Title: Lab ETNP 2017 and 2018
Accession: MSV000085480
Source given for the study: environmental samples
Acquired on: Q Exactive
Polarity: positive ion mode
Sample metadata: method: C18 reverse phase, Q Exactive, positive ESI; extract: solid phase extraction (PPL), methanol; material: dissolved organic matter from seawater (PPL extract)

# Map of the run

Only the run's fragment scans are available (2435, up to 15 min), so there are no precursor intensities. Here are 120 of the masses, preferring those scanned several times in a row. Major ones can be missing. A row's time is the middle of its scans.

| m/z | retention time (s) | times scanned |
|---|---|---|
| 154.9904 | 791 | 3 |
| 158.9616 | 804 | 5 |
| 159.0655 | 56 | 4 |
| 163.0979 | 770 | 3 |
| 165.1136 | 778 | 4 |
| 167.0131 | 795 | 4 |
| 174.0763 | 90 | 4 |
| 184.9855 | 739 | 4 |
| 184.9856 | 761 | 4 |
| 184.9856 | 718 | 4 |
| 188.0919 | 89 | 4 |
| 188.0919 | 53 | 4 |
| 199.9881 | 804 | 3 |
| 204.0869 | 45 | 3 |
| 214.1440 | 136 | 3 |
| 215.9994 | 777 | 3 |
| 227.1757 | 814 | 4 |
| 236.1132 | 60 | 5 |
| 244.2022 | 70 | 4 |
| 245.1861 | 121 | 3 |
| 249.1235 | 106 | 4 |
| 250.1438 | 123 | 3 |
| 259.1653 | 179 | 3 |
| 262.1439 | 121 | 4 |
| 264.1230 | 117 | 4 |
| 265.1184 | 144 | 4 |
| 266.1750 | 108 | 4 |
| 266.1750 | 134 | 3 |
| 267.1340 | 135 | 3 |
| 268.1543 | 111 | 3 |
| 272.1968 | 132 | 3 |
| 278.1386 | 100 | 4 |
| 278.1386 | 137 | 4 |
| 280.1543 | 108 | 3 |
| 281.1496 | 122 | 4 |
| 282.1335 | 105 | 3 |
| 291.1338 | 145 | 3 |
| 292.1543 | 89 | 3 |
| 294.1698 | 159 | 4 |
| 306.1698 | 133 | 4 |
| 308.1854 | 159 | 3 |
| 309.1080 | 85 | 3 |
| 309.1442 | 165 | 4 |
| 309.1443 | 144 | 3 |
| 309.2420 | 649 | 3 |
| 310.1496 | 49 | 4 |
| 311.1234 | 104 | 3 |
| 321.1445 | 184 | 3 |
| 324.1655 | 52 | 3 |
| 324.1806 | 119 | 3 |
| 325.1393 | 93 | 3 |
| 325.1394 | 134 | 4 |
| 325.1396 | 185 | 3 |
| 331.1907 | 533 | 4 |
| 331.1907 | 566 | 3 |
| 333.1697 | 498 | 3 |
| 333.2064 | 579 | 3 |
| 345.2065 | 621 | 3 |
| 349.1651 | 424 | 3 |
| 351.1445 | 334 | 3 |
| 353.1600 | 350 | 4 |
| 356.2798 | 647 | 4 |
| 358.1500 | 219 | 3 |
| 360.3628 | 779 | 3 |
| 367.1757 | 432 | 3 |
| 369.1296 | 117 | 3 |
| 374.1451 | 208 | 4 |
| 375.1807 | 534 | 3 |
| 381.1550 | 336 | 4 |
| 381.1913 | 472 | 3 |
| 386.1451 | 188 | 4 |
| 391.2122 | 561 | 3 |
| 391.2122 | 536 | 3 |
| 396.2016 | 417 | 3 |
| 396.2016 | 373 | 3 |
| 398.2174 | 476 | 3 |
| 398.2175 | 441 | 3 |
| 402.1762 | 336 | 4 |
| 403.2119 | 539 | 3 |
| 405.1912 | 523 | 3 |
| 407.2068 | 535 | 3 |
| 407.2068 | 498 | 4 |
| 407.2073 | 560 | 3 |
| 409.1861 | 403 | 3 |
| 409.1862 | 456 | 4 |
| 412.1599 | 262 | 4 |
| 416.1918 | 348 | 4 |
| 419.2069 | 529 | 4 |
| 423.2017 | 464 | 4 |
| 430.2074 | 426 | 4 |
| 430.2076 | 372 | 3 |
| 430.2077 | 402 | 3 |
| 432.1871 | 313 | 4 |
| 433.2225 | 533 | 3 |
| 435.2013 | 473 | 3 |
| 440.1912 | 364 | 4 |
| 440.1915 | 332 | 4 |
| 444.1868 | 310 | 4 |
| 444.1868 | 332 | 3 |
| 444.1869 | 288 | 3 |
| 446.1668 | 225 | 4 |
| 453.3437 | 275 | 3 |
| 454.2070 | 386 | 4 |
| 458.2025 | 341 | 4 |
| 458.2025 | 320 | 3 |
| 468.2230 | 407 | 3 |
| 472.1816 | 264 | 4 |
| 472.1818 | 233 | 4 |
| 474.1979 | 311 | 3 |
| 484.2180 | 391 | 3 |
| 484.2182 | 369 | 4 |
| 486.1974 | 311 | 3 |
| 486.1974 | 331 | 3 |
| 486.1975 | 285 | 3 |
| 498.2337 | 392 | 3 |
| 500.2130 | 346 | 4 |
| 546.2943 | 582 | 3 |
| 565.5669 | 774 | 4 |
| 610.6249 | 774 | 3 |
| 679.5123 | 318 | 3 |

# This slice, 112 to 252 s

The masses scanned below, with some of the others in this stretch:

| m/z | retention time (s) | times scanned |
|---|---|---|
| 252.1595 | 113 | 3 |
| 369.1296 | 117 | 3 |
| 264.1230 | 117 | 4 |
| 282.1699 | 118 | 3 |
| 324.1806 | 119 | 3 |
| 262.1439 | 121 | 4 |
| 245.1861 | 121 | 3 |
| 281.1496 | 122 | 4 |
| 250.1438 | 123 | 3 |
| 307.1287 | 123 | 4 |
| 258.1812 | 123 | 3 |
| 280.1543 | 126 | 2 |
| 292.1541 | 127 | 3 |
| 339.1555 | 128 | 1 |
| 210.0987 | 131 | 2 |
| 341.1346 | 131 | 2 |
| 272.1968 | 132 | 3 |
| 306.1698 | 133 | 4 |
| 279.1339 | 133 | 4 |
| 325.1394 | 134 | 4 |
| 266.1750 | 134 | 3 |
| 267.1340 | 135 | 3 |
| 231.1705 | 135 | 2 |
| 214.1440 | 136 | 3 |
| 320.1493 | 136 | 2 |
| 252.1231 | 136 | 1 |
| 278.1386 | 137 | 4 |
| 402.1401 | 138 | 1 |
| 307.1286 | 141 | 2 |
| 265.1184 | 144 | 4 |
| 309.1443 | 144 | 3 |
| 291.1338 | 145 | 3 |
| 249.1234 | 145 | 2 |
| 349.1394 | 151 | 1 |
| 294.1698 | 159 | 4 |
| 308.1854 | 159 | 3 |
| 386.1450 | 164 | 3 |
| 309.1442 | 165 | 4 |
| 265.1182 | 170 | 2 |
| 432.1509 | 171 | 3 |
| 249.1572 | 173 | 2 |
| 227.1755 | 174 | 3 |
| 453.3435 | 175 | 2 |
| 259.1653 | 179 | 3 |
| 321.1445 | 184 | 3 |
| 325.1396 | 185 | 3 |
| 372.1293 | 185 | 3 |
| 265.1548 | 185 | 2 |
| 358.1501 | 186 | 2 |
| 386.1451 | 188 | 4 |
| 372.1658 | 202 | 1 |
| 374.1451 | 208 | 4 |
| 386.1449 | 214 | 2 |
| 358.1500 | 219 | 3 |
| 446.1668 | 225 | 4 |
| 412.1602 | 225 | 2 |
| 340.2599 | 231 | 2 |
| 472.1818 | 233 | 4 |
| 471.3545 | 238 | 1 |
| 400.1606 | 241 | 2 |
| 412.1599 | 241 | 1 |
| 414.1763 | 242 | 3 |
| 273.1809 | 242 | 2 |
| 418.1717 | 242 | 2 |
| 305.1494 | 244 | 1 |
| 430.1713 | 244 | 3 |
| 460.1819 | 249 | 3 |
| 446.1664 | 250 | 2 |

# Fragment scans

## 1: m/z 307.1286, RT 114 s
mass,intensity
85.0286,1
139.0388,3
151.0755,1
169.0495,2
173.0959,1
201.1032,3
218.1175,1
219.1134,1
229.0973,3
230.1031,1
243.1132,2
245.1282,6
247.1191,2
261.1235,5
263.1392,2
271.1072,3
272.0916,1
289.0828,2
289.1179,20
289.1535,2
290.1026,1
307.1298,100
Composition C15H19N2O5+; not identified further.
Assigned peaks: 139.0388 C7H7O3+; 151.0755 C9H11O2+; 169.0495 C8H9O4+; 201.1032 C12H13N2O+; 218.1175 C13H16NO2+; 219.1134 C12H15N2O2+; 229.0973 C13H13N2O2+; 243.1132 C14H15N2O2+; 245.1282 C14H17N2O2+; 261.1235 C14H17N2O3+; 263.1392 C14H19N2O3+; 271.1072 C15H15N2O3+; 289.1179 C15H17N2O4+; 307.1298 C15H19N2O5+ precursor

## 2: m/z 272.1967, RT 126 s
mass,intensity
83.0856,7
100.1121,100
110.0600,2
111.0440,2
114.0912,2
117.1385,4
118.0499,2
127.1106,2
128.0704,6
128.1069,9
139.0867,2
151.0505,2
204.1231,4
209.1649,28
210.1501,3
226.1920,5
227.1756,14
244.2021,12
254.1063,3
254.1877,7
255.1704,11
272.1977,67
C13H26N3O3+; most likely C13H25N3O3 as [M+H]+. No structure assigned.
Assigned peaks: 83.0856 C6H11+; 100.1121 C6H14N+; 128.0704 C6H10NO2+; 128.1069 C7H14NO+; 209.1649 C12H21N2O+; 226.1920 C12H24N3O+; 227.1756 C12H23N2O2+; 244.2021 C12H26N3O2+; 255.1704 C13H23N2O3+; 272.1977 C13H26N3O3+ precursor

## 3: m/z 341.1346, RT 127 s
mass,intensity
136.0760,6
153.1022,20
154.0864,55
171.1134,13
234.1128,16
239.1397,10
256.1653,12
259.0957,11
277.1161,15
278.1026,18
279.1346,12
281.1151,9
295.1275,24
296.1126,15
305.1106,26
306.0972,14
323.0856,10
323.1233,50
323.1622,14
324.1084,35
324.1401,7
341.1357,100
Composition C15H21N2O7+; not identified further.
Assigned peaks: 136.0760 C8H10NO+; 153.1022 C8H13N2O+; 154.0864 C8H12NO2+; 171.1134 C8H15N2O2+; 234.1128 C13H16NO3+; 239.1397 C12H19N2O3+; 278.1026 C14H16NO5+; 279.1346 C14H19N2O4+; 295.1275 C14H19N2O5+; 296.1126 C14H18NO6+; 306.0972 C15H16NO6+; 323.1233 C15H19N2O6+; 324.1084 C15H18NO7+; 341.1357 C15H21N2O7+ precursor

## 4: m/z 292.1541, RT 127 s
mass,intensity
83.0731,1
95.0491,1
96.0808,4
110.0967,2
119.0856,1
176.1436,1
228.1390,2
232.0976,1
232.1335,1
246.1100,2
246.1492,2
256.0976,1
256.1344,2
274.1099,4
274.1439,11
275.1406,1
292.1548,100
C16H22NO4+; most likely C16H21NO4 as [M+H]+. No structure assigned.
Possible structures for C16H21NO4 [M+H]+ (probability): O=C1CC2CC3C(=O)C4(O)N5CCCC13C4(C2)C(O)CC5: 0.19; O=C1C=C2C(O)(CCCN3CCC4=CCC(O)CC423)CO1: 0.12; not listed: 0.69
Assigned peaks: 95.0491 C6H7O+; 96.0808 C6H10N+; 110.0967 C7H12N+; 119.0856 C9H11+; 176.1436 C12H18N+; 228.1390 C15H18NO+; 232.0976 C13H14NO3+; 232.1335 C14H18NO2+; 246.1492 C15H20NO2+; 256.1344 C16H18NO2+; 274.1439 C16H20NO3+; 292.1548 C16H22NO4+ precursor

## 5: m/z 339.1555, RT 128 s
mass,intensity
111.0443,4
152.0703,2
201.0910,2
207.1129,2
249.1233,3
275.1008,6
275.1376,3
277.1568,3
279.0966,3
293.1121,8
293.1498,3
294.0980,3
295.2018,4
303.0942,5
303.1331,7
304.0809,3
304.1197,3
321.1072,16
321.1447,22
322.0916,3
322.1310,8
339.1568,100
Composition C16H23N2O6+; not identified further.
Possible structures for C16H22N2O6 [M+H]+ (probability): Pyriferine b, C=C1CCC(OC)C(=O)C1=C(O)C1(C)NC(=O)CCC(N)C(=O)O1: 0.13; not listed: 0.87
Assigned peaks: 111.0443 C6H7O2+; 152.0703 C8H10NO2+; 201.0910 C13H13O2+; 207.1129 C11H15N2O2+; 249.1233 C13H17N2O3+; 279.0966 C13H15N2O5+; 293.1121 C14H17N2O5+; 293.1498 C15H21N2O4+; 294.0980 C14H16NO6+; 303.1331 C16H19N2O4+; 321.1447 C16H21N2O5+; 339.1568 C16H23N2O6+ precursor

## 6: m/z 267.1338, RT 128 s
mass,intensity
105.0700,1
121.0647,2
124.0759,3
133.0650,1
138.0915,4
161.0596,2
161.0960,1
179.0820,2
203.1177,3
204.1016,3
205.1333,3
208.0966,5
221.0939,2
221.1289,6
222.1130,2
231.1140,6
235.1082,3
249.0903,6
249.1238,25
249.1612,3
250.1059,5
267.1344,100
Composition C13H19N2O4+; not identified further.
Assigned peaks: 105.0700 C8H9+; 121.0647 C8H9O+; 124.0759 C7H10NO+; 133.0650 C9H9O+; 138.0915 C8H12NO+; 161.0596 C10H9O2+; 161.0960 C11H13O+; 179.0820 C9H11N2O2+; 203.1177 C12H15N2O+; 204.1016 C12H14NO2+; 205.1333 C12H17N2O+; 208.0966 C11H14NO3+; 221.1289 C12H17N2O2+; 222.1130 C12H16NO3+; 231.1140 C13H15N2O2+; 235.1082 C12H15N2O3+; 249.1238 C13H17N2O3+; 267.1344 C13H19N2O4+ precursor

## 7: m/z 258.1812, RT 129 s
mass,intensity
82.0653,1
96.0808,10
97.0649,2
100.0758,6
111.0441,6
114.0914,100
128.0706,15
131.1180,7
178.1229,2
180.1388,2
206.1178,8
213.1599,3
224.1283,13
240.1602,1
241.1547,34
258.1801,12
C12H24N3O3+; most likely C12H23N3O3 as [M+H]+. No structure assigned.
Possible structures for C12H23N3O3 [M+H]+ (probability): NC(=O)CCCCCNC(=O)CCCCC(N)=O (in silico): 0.18; not listed: 0.82
Assigned peaks: 96.0808 C6H10N+; 100.0758 C5H10NO+; 111.0441 C6H7O2+; 114.0914 C6H12NO+; 128.0706 C6H10NO2+; 131.1180 C6H15N2O+; 241.1547 C12H21N2O3+; 258.1801 C12H24N3O3+ precursor

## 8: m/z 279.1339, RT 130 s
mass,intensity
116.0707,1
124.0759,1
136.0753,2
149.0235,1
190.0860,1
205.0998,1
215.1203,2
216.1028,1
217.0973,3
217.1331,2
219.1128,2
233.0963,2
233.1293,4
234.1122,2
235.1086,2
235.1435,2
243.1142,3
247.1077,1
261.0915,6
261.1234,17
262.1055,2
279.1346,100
Composition C14H19N2O4+; not identified further.
Assigned peaks: 116.0707 C5H10NO2+; 124.0759 C7H10NO+; 136.0753 C8H10NO+; 149.0235 C8H5O3+; 190.0860 C11H12NO2+; 216.1028 C13H14NO2+; 217.0973 C12H13N2O2+; 217.1331 C13H17N2O+; 219.1128 C12H15N2O2+; 233.1293 C13H17N2O2+; 234.1122 C13H16NO3+; 235.1086 C12H15N2O3+; 235.1435 C13H19N2O2+; 247.1077 C13H15N2O3+; 261.1234 C14H17N2O3+; 279.1346 C14H19N2O4+ precursor

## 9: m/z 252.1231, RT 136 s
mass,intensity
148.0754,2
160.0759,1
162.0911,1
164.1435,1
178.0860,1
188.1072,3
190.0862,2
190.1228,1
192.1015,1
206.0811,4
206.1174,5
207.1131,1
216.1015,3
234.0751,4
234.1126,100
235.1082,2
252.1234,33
C13H18NO4+; most likely C13H17NO4 as [M+H]+. No structure assigned.
Assigned peaks: 206.0811 C11H12NO3+; 206.1174 C12H16NO2+; 234.1126 C13H16NO3+; 252.1234 C13H18NO4+ precursor

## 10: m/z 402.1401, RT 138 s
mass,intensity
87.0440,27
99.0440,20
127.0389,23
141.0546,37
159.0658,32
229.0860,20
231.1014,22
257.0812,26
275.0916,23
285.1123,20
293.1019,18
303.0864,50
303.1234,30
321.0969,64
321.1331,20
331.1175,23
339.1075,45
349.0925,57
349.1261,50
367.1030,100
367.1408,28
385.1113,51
C17H24NO10+; most likely C17H20O10 as [M+NH4]+. No structure assigned.
Assigned peaks: 87.0440 C4H7O2+; 99.0440 C5H7O2+; 127.0389 C6H7O3+; 141.0546 C7H9O3+; 159.0658 C7H11O4+; 229.0860 C14H13O3+; 231.1014 C14H15O3+; 257.0812 C15H13O4+; 275.0916 C15H15O5+; 293.1019 C15H17O6+; 303.0864 C16H15O6+; 321.0969 C16H17O7+; 339.1075 C16H19O8+; 349.0925 C17H17O8+; 367.1030 C17H19O9+; 385.1113 C17H21O10+

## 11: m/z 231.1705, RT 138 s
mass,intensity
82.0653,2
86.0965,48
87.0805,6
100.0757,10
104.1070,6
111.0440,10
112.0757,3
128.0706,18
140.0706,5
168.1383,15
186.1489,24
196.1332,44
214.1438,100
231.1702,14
C11H23N2O3+; most likely C11H22N2O3 as [M+H]+. No structure assigned. Class: Fatty Acyls.
Possible structures for C11H22N2O3 [M+H]+ (probability): NC(=O)CCCCC(=O)NCCCCCO (in silico): 0.14; not listed: 0.86
Assigned peaks: 86.0965 C5H12N+; 87.0805 C5H11O+; 100.0757 C5H10NO+; 104.1070 C5H14NO+; 111.0440 C6H7O2+; 128.0706 C6H10NO2+; 168.1383 C10H18NO+; 186.1489 C10H20NO2+; 196.1332 C11H18NO2+; 214.1438 C11H20NO3+; 231.1702 C11H23N2O3+ precursor

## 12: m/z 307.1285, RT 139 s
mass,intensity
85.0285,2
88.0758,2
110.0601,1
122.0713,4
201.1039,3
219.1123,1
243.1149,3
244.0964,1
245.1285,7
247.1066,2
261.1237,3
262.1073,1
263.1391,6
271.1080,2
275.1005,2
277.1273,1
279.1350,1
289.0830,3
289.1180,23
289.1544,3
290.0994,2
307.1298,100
Composition C15H19N2O5+; not identified further.
Assigned peaks: 85.0285 C4H5O2+; 88.0758 C4H10NO+; 110.0601 C6H8NO+; 219.1123 C12H15N2O2+; 244.0964 C14H14NO3+; 245.1285 C14H17N2O2+; 247.1066 C13H15N2O3+; 261.1237 C14H17N2O3+; 262.1073 C14H16NO4+; 263.1391 C14H19N2O3+; 271.1080 C15H15N2O3+; 279.1350 C14H19N2O4+; 289.1180 C15H17N2O4+; 307.1298 C15H19N2O5+ precursor

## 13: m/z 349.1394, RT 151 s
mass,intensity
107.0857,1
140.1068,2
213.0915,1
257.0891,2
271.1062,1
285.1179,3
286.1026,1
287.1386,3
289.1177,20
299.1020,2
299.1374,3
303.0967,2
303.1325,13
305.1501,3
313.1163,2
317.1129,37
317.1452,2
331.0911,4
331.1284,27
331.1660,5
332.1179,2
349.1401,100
C17H21N2O6+; most likely C17H20N2O6 as [M+H]+. No structure assigned.
Assigned peaks: 140.1068 C8H14NO+; 287.1386 C16H19N2O3+; 289.1177 C15H17N2O4+; 299.1020 C16H15N2O4+; 303.0967 C15H15N2O5+; 303.1325 C16H19N2O4+; 305.1501 C16H21N2O4+; 317.1129 C16H17N2O5+; 331.1284 C17H19N2O5+; 349.1401 C17H21N2O6+ precursor

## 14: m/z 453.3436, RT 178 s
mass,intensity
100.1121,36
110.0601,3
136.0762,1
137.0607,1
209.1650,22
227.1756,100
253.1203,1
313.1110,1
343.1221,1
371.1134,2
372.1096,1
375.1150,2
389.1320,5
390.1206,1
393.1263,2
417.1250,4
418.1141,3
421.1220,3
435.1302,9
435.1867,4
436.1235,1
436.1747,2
Ion formula probably C24H45N4O4+. This scan alone may not settle the call.
Assigned peaks: 100.1121 C6H14N+; 209.1650 C12H21N2O+; 227.1756 C12H23N2O2+

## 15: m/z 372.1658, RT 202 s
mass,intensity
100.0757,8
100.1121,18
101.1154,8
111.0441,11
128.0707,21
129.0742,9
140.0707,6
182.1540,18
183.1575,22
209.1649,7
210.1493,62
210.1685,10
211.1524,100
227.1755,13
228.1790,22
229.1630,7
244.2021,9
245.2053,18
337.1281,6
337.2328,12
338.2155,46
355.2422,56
Composition C17H26NO8+; not identified further. This scan alone may not settle the call.

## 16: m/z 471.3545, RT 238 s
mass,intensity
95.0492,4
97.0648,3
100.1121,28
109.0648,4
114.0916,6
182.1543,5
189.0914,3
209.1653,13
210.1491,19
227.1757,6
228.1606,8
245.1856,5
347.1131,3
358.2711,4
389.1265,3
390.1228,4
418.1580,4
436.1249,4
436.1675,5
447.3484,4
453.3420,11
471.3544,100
C24H47N4O5+; most likely C24H46N4O5 as [M+H]+. No structure assigned.
Assigned peaks: 95.0492 C6H7O+; 97.0648 C6H9O+; 100.1121 C6H14N+; 109.0648 C7H9O+; 114.0916 C6H12NO+; 182.1543 C11H20NO+; 189.0914 C12H13O2+; 209.1653 C12H21N2O+; 210.1491 C12H20NO2+; 227.1757 C12H23N2O2+; 228.1606 C12H22NO3+; 245.1856 C12H25N2O3+; 358.2711 C18H36N3O4+; 453.3420 C24H45N4O4+; 471.3544 C24H47N4O5+ precursor

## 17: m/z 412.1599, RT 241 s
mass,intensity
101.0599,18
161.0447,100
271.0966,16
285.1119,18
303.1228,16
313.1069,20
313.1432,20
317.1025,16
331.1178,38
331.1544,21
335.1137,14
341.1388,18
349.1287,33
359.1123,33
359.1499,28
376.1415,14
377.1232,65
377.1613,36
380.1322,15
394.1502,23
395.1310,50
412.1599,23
Composition C19H26NO9+; not identified further.
Assigned peaks: 101.0599 C5H9O2+; 161.0447 C6H9O5+; 271.0966 C16H15O4+; 285.1119 C17H17O4+; 303.1228 C17H19O5+; 313.1069 C18H17O5+; 317.1025 C17H17O6+; 331.1178 C18H19O6+; 335.1137 C17H19O7+; 349.1287 C18H21O7+; 359.1123 C19H19O7+; 377.1232 C19H21O8+; 380.1322 C18H22NO8+; 394.1502 C19H24NO8+; 412.1599 C19H26NO9+ precursor

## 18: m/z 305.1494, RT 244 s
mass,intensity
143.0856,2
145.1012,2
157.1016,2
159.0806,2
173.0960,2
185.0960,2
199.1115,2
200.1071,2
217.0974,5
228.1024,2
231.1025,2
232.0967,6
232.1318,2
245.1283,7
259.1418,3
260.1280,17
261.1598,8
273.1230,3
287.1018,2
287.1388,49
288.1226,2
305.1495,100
C16H21N2O4+; most likely C16H20N2O4 as [M+H]+. No structure assigned.
Assigned peaks: 157.1016 C12H13+; 185.0960 C13H13O+; 199.1115 C14H15O+; 217.0974 C12H13N2O2+; 228.1024 C14H14NO2+; 232.0967 C13H14NO3+; 245.1283 C14H17N2O2+; 260.1280 C15H18NO3+; 261.1598 C15H21N2O2+; 273.1230 C15H17N2O3+; 287.1388 C16H19N2O3+; 305.1495 C16H21N2O4+ precursor

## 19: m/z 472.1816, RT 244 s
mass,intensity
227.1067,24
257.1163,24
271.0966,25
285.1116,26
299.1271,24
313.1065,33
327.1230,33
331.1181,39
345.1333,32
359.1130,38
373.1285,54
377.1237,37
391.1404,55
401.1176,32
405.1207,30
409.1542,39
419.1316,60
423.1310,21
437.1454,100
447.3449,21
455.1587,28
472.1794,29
C21H30NO11+; most likely C21H26O11 as [M+NH4]+. No structure assigned.
Assigned peaks: 227.1067 C15H15O2+; 257.1163 C16H17O3+; 299.1271 C18H19O4+; 313.1065 C18H17O5+; 327.1230 C19H19O5+; 331.1181 C18H19O6+; 345.1333 C19H21O6+; 359.1130 C19H19O7+; 373.1285 C20H21O7+; 377.1237 C19H21O8+; 391.1404 C20H23O8+; 437.1454 C21H25O10+; 472.1794 C21H30NO11+ precursor

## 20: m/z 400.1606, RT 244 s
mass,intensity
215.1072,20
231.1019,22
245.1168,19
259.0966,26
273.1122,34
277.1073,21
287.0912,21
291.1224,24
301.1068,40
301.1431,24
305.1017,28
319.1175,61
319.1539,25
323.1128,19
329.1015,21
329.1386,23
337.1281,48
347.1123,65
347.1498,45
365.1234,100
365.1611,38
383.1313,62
C18H26NO9+; most likely C18H22O9 as [M+NH4]+. No structure assigned.
Assigned peaks: 215.1072 C14H15O2+; 231.1019 C14H15O3+; 245.1168 C15H17O3+; 259.0966 C15H15O4+; 273.1122 C16H17O4+; 277.1073 C15H17O5+; 287.0912 C16H15O5+; 291.1224 C16H19O5+; 301.1068 C17H17O5+; 305.1017 C16H17O6+; 319.1175 C17H19O6+; 323.1128 C16H19O7+; 329.1015 C18H17O6+; 337.1281 C17H21O7+; 347.1123 C18H19O7+; 365.1234 C18H21O8+

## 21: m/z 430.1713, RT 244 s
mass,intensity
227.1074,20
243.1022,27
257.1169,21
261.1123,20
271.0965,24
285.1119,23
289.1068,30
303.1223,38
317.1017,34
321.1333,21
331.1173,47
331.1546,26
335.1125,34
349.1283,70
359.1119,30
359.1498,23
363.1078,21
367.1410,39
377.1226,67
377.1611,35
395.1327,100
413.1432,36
C19H28NO10+; most likely C19H24O10 as [M+NH4]+. No structure assigned.
Assigned peaks: 227.1074 C15H15O2+; 257.1169 C16H17O3+; 261.1123 C15H17O4+; 271.0965 C16H15O4+; 285.1119 C17H17O4+; 289.1068 C16H17O5+; 303.1223 C17H19O5+; 317.1017 C17H17O6+; 321.1333 C17H21O6+; 331.1173 C18H19O6+; 335.1125 C17H19O7+; 349.1283 C18H21O7+; 359.1119 C19H19O7+; 363.1078 C18H19O8+; 377.1226 C19H21O8+; 395.1327 C19H23O9+; 413.1432 C19H25O10+

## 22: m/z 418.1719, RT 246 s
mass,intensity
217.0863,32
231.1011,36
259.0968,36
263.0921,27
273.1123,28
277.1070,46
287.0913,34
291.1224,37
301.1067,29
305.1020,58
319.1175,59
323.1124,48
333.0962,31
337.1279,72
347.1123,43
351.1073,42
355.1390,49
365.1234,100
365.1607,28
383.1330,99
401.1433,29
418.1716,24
C18H28NO10+; most likely C18H24O10 as [M+NH4]+. No structure assigned.
Assigned peaks: 217.0863 C13H13O3+; 259.0968 C15H15O4+; 273.1123 C16H17O4+; 277.1070 C15H17O5+; 287.0913 C16H15O5+; 291.1224 C16H19O5+; 301.1067 C17H17O5+; 305.1020 C16H17O6+; 319.1175 C17H19O6+; 323.1124 C16H19O7+; 333.0962 C17H17O7+; 337.1279 C17H21O7+; 347.1123 C18H19O7+; 351.1073 C17H19O8+; 355.1390 C17H23O8+; 365.1234 C18H21O8+; 383.1330 C18H23O9+; 401.1433 C18H25O10+; 418.1716 C18H28NO10+ precursor

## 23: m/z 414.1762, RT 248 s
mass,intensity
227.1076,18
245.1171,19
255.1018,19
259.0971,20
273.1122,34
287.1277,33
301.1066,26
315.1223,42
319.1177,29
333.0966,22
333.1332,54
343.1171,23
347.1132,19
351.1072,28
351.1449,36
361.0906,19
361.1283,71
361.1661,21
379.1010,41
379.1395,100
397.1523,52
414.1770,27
C19H28NO9+; most likely C19H24O9 as [M+NH4]+. No structure assigned.
Assigned peaks: 227.1076 C15H15O2+; 245.1171 C15H17O3+; 255.1018 C16H15O3+; 273.1122 C16H17O4+; 287.1277 C17H19O4+; 301.1066 C17H17O5+; 315.1223 C18H19O5+; 319.1177 C17H19O6+; 333.0966 C17H17O7+; 333.1332 C18H21O6+; 343.1171 C19H19O6+; 347.1132 C18H19O7+; 351.1072 C17H19O8+; 351.1449 C18H23O7+; 361.1283 C19H21O7+; 379.1395 C19H23O8+; 414.1770 C19H28NO9+ precursor

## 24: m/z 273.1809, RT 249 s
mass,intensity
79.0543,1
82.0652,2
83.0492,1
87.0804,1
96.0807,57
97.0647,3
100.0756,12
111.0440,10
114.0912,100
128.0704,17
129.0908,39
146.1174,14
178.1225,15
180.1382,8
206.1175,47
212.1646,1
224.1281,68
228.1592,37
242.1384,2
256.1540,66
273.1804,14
C13H25N2O4+; most likely C13H24N2O4 as [M+H]+. No structure assigned.
Possible structures for C13H24N2O4 [M+H]+ (probability): COC(=O)CCCCCNC(=O)CCCCC(N)=O (in silico): 0.19; not listed: 0.81
Assigned peaks: 96.0807 C6H10N+; 100.0756 C5H10NO+; 111.0440 C6H7O2+; 114.0912 C6H12NO+; 128.0704 C6H10NO2+; 129.0908 C7H13O2+; 146.1174 C7H16NO2+; 178.1225 C11H16NO+; 180.1382 C11H18NO+; 206.1175 C12H16NO2+; 224.1281 C12H18NO3+; 228.1592 C12H22NO3+; 256.1540 C13H22NO4+; 273.1804 C13H25N2O4+ precursor

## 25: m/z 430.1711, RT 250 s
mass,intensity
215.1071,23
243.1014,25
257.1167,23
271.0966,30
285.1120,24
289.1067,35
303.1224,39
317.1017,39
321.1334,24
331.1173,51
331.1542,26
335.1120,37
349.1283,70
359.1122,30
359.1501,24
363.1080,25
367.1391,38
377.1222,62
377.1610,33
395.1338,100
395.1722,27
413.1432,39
C19H28NO10+; most likely C19H24O10 as [M+NH4]+. No structure assigned.
Assigned peaks: 215.1071 C14H15O2+; 257.1167 C16H17O3+; 271.0966 C16H15O4+; 285.1120 C17H17O4+; 289.1067 C16H17O5+; 303.1224 C17H19O5+; 317.1017 C17H17O6+; 321.1334 C17H21O6+; 331.1173 C18H19O6+; 335.1120 C17H19O7+; 349.1283 C18H21O7+; 359.1122 C19H19O7+; 363.1080 C18H19O8+; 367.1391 C18H23O8+; 377.1222 C19H21O8+; 395.1338 C19H23O9+; 413.1432 C19H25O10+

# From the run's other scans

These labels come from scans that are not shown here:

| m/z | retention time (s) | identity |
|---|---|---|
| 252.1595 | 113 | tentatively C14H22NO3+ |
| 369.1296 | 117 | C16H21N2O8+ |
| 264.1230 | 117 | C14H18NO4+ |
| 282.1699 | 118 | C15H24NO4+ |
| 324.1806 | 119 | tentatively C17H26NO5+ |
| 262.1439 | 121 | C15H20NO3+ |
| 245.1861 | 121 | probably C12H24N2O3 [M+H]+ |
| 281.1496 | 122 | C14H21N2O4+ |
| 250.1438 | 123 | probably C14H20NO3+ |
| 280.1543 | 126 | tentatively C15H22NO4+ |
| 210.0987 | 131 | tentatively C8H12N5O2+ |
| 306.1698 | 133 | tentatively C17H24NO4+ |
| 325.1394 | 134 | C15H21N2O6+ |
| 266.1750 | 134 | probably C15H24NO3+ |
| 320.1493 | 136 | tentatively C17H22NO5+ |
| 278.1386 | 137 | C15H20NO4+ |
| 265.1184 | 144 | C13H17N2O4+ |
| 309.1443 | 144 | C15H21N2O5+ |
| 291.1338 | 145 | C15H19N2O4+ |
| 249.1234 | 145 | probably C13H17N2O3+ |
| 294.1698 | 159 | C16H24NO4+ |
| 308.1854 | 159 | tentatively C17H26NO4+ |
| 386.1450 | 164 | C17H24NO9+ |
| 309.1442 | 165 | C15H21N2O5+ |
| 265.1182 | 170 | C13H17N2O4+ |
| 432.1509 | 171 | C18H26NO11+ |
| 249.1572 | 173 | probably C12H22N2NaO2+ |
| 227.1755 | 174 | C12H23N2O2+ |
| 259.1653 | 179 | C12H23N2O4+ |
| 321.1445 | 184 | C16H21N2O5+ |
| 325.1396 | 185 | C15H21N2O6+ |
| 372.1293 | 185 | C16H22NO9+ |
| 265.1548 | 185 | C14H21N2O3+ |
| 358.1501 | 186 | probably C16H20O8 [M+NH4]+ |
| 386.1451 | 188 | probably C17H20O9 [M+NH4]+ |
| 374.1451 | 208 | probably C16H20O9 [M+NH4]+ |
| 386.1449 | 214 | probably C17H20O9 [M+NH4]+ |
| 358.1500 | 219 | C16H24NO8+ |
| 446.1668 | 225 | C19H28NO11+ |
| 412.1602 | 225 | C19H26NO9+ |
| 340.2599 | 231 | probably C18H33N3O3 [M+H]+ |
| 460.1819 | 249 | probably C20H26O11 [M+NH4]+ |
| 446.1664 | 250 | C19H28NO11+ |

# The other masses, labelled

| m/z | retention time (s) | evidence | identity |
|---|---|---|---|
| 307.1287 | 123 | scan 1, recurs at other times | C15H19N2O5+ (perhaps background, or a peak's tail) |
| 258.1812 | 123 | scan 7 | probably C12H23N3O3 [M+H]+ |
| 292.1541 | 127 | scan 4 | probably C16H21NO4 [M+H]+ |
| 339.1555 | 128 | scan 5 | C16H23N2O6+ |
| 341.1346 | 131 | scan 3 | C15H21N2O7+ |
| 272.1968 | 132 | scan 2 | probably C13H25N3O3 [M+H]+ |
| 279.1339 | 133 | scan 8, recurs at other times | C14H19N2O4+ (perhaps background, or a peak's tail) |
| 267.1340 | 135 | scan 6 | C13H19N2O4+ |
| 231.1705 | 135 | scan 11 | probably C11H22N2O3 [M+H]+ |
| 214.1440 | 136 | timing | probably [M+H-NH3]+ of the molecule that gives 231.1705 (C11H22N2O3) |
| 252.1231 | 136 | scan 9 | probably C13H17NO4 [M+H]+ |
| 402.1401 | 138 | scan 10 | probably C17H20O10 [M+NH4]+ |
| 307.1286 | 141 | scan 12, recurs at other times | C15H19N2O5+ (perhaps background, or a peak's tail) |
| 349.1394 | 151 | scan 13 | probably C17H20N2O6 [M+H]+ |
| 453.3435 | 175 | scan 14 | tentatively C24H45N4O4+ |
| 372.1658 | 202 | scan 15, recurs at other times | probably C17H26NO8+ (perhaps background, or a peak's tail) |
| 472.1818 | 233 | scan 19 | probably C21H26O11 [M+NH4]+ |
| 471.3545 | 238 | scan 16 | probably C24H46N4O5 [M+H]+ |
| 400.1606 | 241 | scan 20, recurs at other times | probably C18H22O9 [M+NH4]+ (perhaps background, or a peak's tail) |
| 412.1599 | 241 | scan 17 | C19H26NO9+ |
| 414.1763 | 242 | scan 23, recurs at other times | probably C19H24O9 [M+NH4]+ (perhaps background, or a peak's tail) |
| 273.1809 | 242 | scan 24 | probably C13H24N2O4 [M+H]+ |
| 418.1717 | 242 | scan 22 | probably C18H24O10 [M+NH4]+ |
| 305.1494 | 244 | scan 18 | probably C16H20N2O4 [M+H]+ |
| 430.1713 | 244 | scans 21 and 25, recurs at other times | probably C19H24O10 [M+NH4]+ (perhaps background, or a peak's tail) |

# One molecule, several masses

- At 135 s, 2 masses probably come from one molecule, C11H22N2O3: 231.1705 [M+H]+ and 214.1440 [M+H-NH3]+.